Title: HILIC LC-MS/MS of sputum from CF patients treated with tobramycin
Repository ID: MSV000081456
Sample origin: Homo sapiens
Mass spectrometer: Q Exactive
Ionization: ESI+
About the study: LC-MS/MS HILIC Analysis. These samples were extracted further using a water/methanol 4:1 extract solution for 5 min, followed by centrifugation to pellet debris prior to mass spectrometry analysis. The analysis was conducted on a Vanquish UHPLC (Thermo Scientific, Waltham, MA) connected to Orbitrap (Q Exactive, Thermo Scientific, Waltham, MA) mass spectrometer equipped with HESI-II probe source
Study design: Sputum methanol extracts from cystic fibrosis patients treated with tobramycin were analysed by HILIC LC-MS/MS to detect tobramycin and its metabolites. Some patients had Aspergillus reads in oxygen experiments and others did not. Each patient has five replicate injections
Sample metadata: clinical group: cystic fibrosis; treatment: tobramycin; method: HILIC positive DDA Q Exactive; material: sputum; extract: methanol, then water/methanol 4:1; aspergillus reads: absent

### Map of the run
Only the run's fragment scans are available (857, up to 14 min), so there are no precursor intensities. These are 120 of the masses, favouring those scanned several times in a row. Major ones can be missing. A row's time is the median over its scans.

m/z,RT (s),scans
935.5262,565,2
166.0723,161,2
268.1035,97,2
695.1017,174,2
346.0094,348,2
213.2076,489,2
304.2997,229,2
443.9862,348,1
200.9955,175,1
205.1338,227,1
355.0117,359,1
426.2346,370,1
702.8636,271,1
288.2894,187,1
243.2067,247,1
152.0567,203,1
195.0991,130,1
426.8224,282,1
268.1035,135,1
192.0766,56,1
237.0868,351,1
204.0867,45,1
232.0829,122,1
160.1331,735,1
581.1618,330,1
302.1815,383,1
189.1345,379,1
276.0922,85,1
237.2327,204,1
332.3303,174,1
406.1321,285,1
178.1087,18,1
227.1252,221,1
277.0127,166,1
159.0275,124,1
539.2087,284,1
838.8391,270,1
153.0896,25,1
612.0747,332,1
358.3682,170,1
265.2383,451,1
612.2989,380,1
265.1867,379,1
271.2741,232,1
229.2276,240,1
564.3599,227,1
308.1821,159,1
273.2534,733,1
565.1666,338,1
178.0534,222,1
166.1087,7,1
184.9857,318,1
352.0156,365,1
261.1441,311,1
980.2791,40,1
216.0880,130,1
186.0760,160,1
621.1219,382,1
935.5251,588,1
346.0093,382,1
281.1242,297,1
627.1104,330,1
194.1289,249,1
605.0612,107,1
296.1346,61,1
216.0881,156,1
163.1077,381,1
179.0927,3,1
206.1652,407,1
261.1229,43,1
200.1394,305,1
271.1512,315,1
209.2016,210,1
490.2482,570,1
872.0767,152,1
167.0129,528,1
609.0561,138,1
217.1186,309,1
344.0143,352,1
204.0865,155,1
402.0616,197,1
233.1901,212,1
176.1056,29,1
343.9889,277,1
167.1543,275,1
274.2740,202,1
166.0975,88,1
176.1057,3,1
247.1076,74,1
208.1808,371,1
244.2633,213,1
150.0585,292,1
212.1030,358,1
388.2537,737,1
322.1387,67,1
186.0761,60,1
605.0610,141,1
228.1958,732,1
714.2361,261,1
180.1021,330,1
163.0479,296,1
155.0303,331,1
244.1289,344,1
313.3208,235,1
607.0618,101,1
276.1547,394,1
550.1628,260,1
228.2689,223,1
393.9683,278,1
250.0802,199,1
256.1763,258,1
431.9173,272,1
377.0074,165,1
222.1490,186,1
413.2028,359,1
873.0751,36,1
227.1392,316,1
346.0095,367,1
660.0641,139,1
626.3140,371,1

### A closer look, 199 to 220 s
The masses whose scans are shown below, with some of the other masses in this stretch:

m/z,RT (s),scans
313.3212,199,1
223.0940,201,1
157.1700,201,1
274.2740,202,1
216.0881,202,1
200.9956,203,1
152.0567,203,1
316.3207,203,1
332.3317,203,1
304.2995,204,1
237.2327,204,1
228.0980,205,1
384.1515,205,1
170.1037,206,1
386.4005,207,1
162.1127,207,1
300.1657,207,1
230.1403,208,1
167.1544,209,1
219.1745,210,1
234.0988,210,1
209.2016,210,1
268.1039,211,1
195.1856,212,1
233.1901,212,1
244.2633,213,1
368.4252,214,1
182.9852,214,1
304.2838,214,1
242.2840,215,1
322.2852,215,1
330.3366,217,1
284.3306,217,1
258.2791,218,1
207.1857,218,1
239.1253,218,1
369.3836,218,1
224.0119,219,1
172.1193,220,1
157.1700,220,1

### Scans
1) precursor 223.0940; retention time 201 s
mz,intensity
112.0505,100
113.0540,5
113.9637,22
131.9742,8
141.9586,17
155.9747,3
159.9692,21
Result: Ion formula C8H11N6O2+; adduct and structure open. Confidence 0.97.
Peak assignments:
  112.0505 C4H6N3O+

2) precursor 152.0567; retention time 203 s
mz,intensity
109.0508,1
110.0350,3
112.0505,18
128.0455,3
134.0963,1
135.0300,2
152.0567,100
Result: Ion formula C5H6N5O+; adduct and structure open. Confidence 1.00.
Peak assignments:
  109.0508 C4H5N4+
  110.0350 C4H4N3O+
  112.0505 C4H6N3O+
  135.0300 C5H3N4O+
  152.0567 precursor

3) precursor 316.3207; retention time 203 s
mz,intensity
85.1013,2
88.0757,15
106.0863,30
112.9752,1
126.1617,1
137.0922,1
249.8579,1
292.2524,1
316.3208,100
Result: Ion formula C19H42NO2+; adduct and structure open. Confidence 1.00.
Peak assignments:
  85.1013 C6H13+
  316.3208 precursor

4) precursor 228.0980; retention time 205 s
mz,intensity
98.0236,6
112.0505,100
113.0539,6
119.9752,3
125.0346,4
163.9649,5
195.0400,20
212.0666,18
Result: Likely formula C9H13N3O4 ([M+H]+, ion C9H14N3O4+). Confidence 1.00.
Peak assignments:
  98.0236 C4H4NO2+
  112.0505 C4H6N3O+
  125.0346 C5H5N2O2+
  212.0666 C8H10N3O4+
Chance of each structure for C9H13N3O4 [M+H]+:
  Deoxycytidine, N=c1ccn(C2CC(O)C(CO)O2)c(O)n1 49%
  CC1OC(n2ccc(N)nc2=O)C(O)C1O 6%
  Pentopyranine-C, N=c1ccn(C2OCC(O)CC2O)c(O)n1 4%
  not listed 41%

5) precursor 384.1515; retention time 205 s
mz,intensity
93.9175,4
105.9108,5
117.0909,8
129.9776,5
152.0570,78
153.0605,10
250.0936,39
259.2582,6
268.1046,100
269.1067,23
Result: Likely formula C15H21N5O7 ([M+H]+, ion C15H22N5O7+). Confidence 0.96.
Peak assignments:
  117.0909 C6H13O2+
  129.9776 C3NO5+
  152.0570 C5H6N5O+
  250.0936 C10H12N5O3+
  268.1046 C10H14N5O4+

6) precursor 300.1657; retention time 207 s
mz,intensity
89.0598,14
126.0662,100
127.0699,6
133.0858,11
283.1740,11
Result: Small ions: 133.0858 C6H13O3+, 126.0662 C5H8N3O+, 89.0598 C4H9O2+.

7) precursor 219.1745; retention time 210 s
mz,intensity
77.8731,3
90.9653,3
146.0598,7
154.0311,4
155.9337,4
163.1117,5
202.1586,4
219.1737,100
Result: Ion formula probably C15H23O+. This scan alone may not settle the call.

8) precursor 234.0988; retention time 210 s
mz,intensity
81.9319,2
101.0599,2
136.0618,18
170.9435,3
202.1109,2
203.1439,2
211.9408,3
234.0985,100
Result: Ion formula probably C10H12N5O2+. This scan alone may not settle the call. Confidence 0.80.
Peak assignments:
  101.0599 C5H9O2+
  136.0618 C5H6N5+
  234.0985 precursor

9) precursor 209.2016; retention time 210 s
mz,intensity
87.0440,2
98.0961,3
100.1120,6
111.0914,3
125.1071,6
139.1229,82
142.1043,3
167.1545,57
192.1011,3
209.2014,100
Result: Ion formula C13H25N2+; adduct and structure open. Confidence 0.99.
Peak assignments:
  98.0961 C6H12N+
  100.1120 C6H14N+
  111.0914 C6H11N2+
  125.1071 C7H13N2+
  139.1229 C8H15N2+
  167.1545 C10H19N2+
  209.2014 precursor

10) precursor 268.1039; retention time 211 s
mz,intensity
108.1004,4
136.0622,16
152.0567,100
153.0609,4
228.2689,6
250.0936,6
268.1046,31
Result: Likely formula C10H13N5O4 ([M+H]+, ion C10H14N5O4+). Confidence 0.91.
Peak assignments:
  136.0622 C5H6N5+
  152.0567 C5H6N5O+
  250.0936 C10H12N5O3+
  268.1046 precursor
Chance of each structure for C10H13N5O4 [M+H]+:
  2'-Deoxyguanosine, N=c1nc(O)c2ncn(C3CC(O)C(CO)O3)c2[nH]1 14%
  not listed 86%

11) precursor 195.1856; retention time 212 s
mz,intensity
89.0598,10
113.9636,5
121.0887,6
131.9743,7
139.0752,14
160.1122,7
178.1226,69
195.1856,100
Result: Unknown.

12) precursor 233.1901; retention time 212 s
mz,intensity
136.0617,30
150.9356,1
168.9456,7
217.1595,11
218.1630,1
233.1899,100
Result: Ion formula probably C16H25O+. This scan alone may not settle the call.

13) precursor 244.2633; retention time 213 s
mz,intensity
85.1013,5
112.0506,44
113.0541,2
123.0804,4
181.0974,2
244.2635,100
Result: Small ions: 85.1013 C6H13+.

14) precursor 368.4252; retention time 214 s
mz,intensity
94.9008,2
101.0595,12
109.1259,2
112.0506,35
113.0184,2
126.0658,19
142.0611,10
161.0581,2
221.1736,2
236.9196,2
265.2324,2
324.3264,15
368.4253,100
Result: Ion formula probably C25H54N+. This scan alone may not settle the call.

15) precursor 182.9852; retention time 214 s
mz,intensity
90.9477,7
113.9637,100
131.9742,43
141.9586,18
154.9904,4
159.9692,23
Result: Likely inorganic or metal-containing ion. Confidence 0.80.

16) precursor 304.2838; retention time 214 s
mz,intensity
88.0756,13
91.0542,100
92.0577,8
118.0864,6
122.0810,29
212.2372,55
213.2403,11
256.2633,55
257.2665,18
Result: Ion formula probably C17H38NO3+. This scan alone may not settle the call. Confidence 0.71.
Peak assignments:
  88.0756 C4H10NO+
  91.0542 C7H7+
  118.0864 C5H12NO2+
  122.0810 C4H12NO3+
  212.2372 C14H30N+
  256.2633 C16H34NO+

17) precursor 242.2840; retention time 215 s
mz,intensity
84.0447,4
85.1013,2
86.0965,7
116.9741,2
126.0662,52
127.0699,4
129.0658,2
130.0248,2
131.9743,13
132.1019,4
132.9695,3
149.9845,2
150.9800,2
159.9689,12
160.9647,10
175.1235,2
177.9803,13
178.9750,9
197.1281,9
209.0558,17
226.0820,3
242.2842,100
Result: Ion formula C16H36N+; adduct and structure open. This scan alone may not settle the call. Some main peaks are unassigned, so the spectrum may be mixed.

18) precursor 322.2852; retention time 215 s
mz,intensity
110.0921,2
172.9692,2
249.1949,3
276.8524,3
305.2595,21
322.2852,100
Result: Likely formula C19H35N3O ([M+H]+, ion C19H36N3O+). Confidence 0.82.
Peak assignments:
  305.2595 C19H33N2O+
  322.2852 precursor
Chance of each structure for C19H35N3O [M+H]+:
  CC(C)CN1CCC(CNC(=O)C2CC3CCCC(C2)C3N)C1 13%
  CC(C)CN1CCCC1CNC(=O)C1CC2CCCC(C1)C2N 4%
  CCN1CCC(CCNC(=O)C2CC3CCCC(C2)C3N)CC1 3%
  not listed 80%

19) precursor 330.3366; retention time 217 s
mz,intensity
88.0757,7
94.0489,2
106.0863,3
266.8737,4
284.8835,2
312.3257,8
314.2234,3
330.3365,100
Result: Ion formula C20H44NO2+; adduct and structure open. Confidence 0.97.
Peak assignments:
  312.3257 C20H42NO+
  330.3365 precursor

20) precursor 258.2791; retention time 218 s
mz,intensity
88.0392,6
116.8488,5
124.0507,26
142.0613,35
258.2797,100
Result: Ion formula probably C16H36NO+.

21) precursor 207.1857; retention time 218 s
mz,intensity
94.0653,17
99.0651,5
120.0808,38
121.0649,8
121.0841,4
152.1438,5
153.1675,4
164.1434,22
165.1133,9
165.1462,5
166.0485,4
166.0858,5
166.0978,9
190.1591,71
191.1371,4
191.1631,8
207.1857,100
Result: Likely formula C13H22N2 ([M+H]+, ion C13H23N2+). Confidence 0.82.
Peak assignments:
  94.0653 C6H8N+
  120.0808 C8H10N+
  152.1438 C10H18N+
  164.1434 C11H18N+
  190.1591 C13H20N+
  207.1857 precursor

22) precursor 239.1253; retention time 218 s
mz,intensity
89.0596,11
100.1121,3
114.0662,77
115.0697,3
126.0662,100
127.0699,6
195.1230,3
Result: Small ions: 126.0662 C5H8N3O+, 114.0662 C4H8N3O+, 89.0596 C4H9O2+. Tentative formulas, best first: C9H15N6O2+, score 0.39.

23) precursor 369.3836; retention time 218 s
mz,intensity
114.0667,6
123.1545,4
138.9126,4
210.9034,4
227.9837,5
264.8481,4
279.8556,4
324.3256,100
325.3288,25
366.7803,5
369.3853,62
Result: Likely formula C23H48N2O ([M+H]+, ion C23H49N2O+). Confidence 0.75.
Peak assignments:
  324.3256 C21H42NO+
  369.3853 precursor
Chance of each structure for C23H48N2O [M+H]+:
  Stearamidopropyl dimethylamine, CCCCCCCCCCCCCCCCCC(=O)NCCCN(C)C 46%
  N-[3-(dimethylamino)propyl]-16-methylheptadecanamide, CC(C)CCCCCCCCCCCCCCC(=O)NCCCN(C)C 15%
  N-[1-(dimethylamino)propan-2-yl]octadecanamide, CCCCCCCCCCCCCCCCCC(=O)NC(C)CN(C)C 5%
  not listed 34%

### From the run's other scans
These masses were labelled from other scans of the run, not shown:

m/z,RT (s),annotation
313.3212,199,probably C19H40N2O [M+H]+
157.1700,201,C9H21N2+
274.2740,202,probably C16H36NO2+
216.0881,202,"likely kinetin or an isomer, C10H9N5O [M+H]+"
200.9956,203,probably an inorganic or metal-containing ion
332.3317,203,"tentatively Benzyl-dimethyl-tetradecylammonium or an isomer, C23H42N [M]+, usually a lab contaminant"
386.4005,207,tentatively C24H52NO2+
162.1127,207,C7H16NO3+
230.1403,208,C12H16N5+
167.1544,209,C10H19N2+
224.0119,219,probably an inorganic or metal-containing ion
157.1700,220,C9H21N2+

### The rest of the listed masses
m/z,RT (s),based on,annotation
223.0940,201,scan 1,C8H11N6O2+
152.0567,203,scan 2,C5H6N5O+
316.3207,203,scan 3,C19H42NO2+
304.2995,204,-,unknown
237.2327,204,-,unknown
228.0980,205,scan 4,probably C9H13N3O4 [M+H]+
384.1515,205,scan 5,probably C15H21N5O7 [M+H]+
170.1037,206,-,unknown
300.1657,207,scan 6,unknown
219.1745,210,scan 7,tentatively C15H23O+
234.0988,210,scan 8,tentatively C10H12N5O2+
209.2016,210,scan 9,C13H25N2+
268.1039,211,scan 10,probably C10H13N5O4 [M+H]+
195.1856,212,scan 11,unknown
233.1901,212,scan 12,tentatively C16H25O+
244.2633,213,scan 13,unknown
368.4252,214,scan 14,tentatively C25H54N+
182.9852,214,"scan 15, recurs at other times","probably an inorganic or metal-containing ion (perhaps background, or a peak's tail)"
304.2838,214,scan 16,tentatively C17H38NO3+
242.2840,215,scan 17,probably C16H36N+ (the spectrum may be mixed)
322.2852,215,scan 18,probably C19H35N3O [M+H]+
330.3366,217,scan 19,C20H44NO2+
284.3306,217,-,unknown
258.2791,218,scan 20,tentatively C16H36NO+
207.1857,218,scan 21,probably C13H22N2 [M+H]+
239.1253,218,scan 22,unknown
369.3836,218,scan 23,probably C23H48N2O [M+H]+
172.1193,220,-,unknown